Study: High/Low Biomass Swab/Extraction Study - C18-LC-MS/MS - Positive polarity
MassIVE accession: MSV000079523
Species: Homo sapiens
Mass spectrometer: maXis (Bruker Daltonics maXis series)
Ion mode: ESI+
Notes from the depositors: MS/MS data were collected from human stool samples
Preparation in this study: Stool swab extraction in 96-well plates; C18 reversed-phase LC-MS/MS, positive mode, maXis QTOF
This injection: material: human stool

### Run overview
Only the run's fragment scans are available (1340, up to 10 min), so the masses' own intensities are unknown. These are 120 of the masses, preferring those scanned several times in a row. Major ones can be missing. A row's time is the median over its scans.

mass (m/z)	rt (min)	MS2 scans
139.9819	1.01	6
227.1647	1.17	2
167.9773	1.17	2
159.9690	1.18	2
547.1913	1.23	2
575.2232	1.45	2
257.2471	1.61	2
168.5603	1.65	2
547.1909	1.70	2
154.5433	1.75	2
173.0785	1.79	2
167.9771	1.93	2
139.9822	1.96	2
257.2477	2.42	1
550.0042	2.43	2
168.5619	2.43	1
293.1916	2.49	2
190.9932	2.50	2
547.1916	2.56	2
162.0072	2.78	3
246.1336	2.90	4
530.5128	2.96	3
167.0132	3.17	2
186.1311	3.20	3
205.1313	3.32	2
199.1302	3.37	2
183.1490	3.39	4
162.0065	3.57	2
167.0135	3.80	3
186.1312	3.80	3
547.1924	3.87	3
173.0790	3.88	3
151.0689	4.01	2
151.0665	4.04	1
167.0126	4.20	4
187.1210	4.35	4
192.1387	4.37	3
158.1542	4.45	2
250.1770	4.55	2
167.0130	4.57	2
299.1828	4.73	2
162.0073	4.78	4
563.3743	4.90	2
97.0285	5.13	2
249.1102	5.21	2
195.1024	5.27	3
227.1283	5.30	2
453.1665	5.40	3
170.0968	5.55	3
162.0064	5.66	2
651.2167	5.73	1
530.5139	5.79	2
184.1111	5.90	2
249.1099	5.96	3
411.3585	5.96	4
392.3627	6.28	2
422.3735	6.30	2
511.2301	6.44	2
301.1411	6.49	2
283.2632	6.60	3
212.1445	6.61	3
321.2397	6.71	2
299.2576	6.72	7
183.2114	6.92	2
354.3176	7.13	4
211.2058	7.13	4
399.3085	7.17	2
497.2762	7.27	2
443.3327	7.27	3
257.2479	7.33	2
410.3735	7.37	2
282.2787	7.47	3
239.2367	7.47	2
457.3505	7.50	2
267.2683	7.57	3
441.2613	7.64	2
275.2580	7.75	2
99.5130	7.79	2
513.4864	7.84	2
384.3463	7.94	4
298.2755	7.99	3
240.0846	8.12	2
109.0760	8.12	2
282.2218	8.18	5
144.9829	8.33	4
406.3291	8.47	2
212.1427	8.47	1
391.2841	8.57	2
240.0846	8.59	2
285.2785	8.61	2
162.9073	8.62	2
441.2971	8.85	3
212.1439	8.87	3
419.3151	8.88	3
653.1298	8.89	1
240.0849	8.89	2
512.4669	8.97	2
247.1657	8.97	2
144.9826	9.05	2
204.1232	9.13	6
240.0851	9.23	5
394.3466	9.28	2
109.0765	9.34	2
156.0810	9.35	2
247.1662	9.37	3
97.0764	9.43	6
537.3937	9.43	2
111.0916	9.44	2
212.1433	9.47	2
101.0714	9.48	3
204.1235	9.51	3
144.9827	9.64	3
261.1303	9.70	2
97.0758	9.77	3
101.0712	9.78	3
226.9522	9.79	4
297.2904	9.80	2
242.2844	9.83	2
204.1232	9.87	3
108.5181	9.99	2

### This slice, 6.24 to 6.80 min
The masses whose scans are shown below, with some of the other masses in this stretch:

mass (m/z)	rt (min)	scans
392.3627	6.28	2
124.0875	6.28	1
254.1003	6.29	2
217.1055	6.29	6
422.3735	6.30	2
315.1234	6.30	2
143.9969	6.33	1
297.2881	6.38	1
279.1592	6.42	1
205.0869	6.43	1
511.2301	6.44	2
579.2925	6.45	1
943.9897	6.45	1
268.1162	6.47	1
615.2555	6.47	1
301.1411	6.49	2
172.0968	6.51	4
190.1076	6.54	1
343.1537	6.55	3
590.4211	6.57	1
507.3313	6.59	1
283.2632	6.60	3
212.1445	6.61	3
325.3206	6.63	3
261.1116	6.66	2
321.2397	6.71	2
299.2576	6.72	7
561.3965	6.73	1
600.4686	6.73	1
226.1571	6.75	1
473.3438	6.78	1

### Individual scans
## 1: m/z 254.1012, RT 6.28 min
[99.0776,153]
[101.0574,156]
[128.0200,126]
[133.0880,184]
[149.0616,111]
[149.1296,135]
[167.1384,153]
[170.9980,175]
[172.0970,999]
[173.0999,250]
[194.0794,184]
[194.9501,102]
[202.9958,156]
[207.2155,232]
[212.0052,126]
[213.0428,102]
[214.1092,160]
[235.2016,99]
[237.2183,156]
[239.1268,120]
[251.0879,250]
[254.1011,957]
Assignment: Tentative composition C10H17NNaO5+. This scan alone may not settle the call.

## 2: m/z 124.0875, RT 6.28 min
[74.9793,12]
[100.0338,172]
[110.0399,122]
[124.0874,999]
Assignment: Ion formula C6H10N3+; adduct and structure open. This scan alone may not settle the call.

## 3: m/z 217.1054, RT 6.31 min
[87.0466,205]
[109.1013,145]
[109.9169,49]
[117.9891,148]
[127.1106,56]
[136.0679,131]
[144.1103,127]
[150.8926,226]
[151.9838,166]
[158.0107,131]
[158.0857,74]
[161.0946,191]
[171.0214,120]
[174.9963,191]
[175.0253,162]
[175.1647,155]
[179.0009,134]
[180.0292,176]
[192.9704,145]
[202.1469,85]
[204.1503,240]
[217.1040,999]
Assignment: Low-mass fragments fit 109.1013 C8H13+.

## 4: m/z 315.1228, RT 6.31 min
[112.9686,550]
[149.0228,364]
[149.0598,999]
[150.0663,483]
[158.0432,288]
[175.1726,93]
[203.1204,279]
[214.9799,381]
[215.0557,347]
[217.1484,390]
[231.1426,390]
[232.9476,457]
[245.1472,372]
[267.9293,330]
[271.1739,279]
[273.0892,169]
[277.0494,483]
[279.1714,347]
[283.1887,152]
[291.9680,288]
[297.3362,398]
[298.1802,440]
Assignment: Tentative composition C18H19O5+. This scan alone may not settle the call. Much of the strong signal is not assigned to this ion.

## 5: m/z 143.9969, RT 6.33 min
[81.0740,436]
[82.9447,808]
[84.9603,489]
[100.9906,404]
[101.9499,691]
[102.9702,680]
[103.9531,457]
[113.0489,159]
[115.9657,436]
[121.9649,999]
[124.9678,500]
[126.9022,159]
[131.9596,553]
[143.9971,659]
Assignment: Reads as inorganic or metal-containing ion. This scan alone may not settle the call. Estimated probability 0.60.

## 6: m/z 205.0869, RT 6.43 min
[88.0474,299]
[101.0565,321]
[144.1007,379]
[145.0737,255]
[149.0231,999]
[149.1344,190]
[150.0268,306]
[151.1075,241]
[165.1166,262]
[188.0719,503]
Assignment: Ion formula C12H13O3+; adduct and structure open. This scan alone may not settle the call. Much of the strong signal is not assigned to this ion.

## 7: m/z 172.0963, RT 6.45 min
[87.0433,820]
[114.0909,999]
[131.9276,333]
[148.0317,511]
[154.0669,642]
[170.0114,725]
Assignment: Tentative composition C8H14NO3+. This scan alone may not settle the call.

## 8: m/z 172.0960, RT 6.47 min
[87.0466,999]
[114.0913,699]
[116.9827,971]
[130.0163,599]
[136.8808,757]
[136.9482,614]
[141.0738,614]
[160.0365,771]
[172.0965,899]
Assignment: Tentative composition C8H14NO3+. This scan alone may not settle the call. Much of the strong signal is not assigned to this ion.

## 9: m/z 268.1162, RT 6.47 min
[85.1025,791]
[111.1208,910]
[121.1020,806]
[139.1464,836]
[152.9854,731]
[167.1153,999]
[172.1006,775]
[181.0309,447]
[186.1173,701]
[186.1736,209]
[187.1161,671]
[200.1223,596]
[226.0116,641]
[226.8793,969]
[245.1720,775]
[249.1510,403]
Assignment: Low-mass fragments fit 121.1020 C9H13+, 85.1025 C6H13+.

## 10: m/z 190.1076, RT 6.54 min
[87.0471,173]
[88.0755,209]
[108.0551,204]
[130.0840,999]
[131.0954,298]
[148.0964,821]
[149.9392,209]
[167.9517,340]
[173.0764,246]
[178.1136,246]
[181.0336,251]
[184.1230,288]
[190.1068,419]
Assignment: Ion formula C8H16NO4+; adduct and structure open. Much of the strong signal is not assigned to this ion.

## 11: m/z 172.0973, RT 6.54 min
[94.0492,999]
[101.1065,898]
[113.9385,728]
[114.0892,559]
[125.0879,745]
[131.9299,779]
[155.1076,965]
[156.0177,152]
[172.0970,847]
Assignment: Tentative composition C8H14NO3+. This scan alone may not settle the call.

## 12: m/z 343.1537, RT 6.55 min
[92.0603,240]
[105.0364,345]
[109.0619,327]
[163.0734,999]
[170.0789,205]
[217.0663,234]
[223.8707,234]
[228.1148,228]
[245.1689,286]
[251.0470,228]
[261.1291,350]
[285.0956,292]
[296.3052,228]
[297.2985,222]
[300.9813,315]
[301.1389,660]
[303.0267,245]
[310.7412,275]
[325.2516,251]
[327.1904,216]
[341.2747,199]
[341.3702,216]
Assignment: Ion formula C20H23O5+; adduct and structure open. This scan alone may not settle the call. Much of the strong signal is not assigned to this ion.

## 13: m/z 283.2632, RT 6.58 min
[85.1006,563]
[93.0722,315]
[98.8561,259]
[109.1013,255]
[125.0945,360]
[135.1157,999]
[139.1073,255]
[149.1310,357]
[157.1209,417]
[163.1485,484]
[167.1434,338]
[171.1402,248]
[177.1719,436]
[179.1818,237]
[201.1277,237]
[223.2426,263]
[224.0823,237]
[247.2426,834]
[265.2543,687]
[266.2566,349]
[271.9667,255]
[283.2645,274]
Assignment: Ion formula C18H35O2+; adduct and structure open. Much of the strong signal is not assigned to this ion.

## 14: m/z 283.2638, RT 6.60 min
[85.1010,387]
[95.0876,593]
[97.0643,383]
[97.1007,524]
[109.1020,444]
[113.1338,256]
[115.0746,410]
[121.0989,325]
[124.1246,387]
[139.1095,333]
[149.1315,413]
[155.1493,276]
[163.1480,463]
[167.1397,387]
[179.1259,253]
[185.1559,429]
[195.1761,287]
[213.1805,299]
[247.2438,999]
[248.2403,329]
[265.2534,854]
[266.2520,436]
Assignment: Ion formula C18H35O2+; adduct and structure open. Estimated probability 1.00.
Peak formulas, by exact mass: 265.2534 = C18H33O+ | 247.2438 = C18H31+ | 195.1761 = C13H23O+ | 149.1315 = C11H17+ | 115.0746 = C6H11O2+ | 113.1338 = C8H17+ | 109.1020 = C8H13+ | 97.1007 = C7H13+ | 97.0643 = C6H9O+ | 85.1010 = C6H13+

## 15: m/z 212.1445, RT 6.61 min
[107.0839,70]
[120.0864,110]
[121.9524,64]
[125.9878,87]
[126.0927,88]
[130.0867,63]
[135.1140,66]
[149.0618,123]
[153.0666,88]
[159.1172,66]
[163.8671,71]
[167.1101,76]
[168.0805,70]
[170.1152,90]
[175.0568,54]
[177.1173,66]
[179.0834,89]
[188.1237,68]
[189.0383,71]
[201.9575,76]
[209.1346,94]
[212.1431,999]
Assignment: Tentative composition C15H18N+. This scan alone may not settle the call.

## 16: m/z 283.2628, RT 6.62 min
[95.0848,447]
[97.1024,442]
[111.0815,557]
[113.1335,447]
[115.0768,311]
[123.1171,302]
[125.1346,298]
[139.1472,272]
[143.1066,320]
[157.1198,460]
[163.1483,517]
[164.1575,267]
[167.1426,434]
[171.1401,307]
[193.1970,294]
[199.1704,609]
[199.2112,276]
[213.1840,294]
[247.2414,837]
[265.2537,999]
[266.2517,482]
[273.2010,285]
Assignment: Ion formula C18H35O2+; adduct and structure open. Estimated probability 1.00.
Peak formulas, by exact mass: 265.2537 = C18H33O+ | 247.2414 = C18H31+ | 213.1840 = C13H25O2+ | 199.1704 = C12H23O2+ | 193.1970 = C14H25+ | 167.1426 = C11H19O+ | 143.1066 = C8H15O2+ | 139.1472 = C10H19+ | 123.1171 = C9H15+ | 115.0768 = C6H11O2+ | 113.1335 = C8H17+ | 111.0815 = C7H11O+ | 97.1024 = C7H13+ | 95.0848 = C7H11+

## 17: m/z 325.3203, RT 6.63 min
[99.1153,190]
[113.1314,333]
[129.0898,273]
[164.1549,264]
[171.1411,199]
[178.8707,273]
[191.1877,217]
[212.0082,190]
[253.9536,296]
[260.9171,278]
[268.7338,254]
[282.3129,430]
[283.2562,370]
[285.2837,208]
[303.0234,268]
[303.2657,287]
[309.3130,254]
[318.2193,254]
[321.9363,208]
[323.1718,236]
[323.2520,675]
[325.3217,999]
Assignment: Precursor loses HNCO to 282.3129. Low-mass fragments fit 113.1314 C8H17+.

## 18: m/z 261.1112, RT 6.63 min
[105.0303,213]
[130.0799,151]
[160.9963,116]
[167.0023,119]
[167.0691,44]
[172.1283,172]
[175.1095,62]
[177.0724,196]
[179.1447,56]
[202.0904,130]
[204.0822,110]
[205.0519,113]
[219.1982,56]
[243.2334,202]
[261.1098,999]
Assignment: Tentative composition C13H18NaO4+. Another ion of the same compound would help confirm this.

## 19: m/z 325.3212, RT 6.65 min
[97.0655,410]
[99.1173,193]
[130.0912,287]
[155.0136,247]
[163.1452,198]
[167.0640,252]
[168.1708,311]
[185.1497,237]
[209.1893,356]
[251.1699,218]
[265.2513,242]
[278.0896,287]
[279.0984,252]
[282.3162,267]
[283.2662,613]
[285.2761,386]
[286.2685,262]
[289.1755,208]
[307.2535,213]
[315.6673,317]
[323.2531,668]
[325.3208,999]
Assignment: Precursor loses HNCO to 282.3162. Low-mass fragments fit 99.1173 C7H15+.

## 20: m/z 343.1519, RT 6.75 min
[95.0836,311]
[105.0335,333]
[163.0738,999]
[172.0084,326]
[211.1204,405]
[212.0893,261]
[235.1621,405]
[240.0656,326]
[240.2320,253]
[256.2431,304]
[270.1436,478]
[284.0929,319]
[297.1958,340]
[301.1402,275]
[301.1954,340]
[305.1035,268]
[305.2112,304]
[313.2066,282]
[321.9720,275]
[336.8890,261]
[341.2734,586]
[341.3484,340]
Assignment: Tentative composition C20H23O5+. This scan alone may not settle the call. Much of the strong signal is not assigned to this ion.

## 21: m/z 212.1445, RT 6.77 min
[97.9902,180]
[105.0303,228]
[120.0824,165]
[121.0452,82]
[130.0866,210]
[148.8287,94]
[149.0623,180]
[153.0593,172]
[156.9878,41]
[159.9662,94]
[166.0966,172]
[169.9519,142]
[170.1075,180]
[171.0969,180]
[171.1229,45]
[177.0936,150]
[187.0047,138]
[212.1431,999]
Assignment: Tentative composition C15H18N+. This scan alone may not settle the call.

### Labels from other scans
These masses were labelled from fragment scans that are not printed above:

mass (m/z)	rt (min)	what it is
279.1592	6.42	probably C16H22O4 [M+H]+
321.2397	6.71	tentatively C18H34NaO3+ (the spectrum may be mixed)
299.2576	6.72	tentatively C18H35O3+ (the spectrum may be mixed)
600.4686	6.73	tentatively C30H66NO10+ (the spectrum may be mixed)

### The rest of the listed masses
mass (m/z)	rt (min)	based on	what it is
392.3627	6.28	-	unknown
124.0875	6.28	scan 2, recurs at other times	probably C6H10N3+ (perhaps background, or a peak's tail)
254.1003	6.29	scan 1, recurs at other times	tentatively C10H17NNaO5+ (perhaps background, or a peak's tail)
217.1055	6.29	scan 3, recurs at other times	unknown (perhaps background, or a peak's tail)
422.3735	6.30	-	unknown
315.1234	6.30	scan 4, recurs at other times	tentatively C18H19O5+ (the spectrum may be mixed) (perhaps background, or a peak's tail)
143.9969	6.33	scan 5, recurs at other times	probably an inorganic or metal-containing ion (perhaps background, or a peak's tail)
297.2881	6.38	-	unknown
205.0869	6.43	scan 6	probably C12H13O3+ (the spectrum may be mixed)
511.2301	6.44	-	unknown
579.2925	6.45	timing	probably [2M+Na]+ of the molecule that gives 279.1592 (C16H22O4)
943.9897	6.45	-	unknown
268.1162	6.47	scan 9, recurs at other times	unknown (perhaps background, or a peak's tail)
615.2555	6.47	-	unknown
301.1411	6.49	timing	probably [M+Na]+ of the molecule that gives 279.1592 (C16H22O4)
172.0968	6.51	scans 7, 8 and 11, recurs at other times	tentatively C8H14NO3+ (perhaps background, or a peak's tail)
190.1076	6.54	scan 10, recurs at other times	probably C8H16NO4+ (the spectrum may be mixed) (perhaps background, or a peak's tail)
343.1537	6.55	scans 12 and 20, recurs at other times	probably C20H23O5+ (the spectrum may be mixed) (perhaps background, or a peak's tail)
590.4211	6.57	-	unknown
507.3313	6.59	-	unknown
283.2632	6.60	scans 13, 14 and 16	probably C18H35O2+ (the spectrum may be mixed)
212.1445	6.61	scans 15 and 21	tentatively C15H18N+
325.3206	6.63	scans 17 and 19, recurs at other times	unknown (perhaps background, or a peak's tail)
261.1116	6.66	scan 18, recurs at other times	tentatively C13H18NaO4+ (perhaps background, or a peak's tail)
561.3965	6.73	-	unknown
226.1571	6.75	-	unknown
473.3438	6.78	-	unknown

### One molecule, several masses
- At 6.42 min, 3 masses probably come from one molecule, C16H22O4: 279.1592 [M+H]+, 301.1411 [M+Na]+ and 579.2925 [2M+Na]+.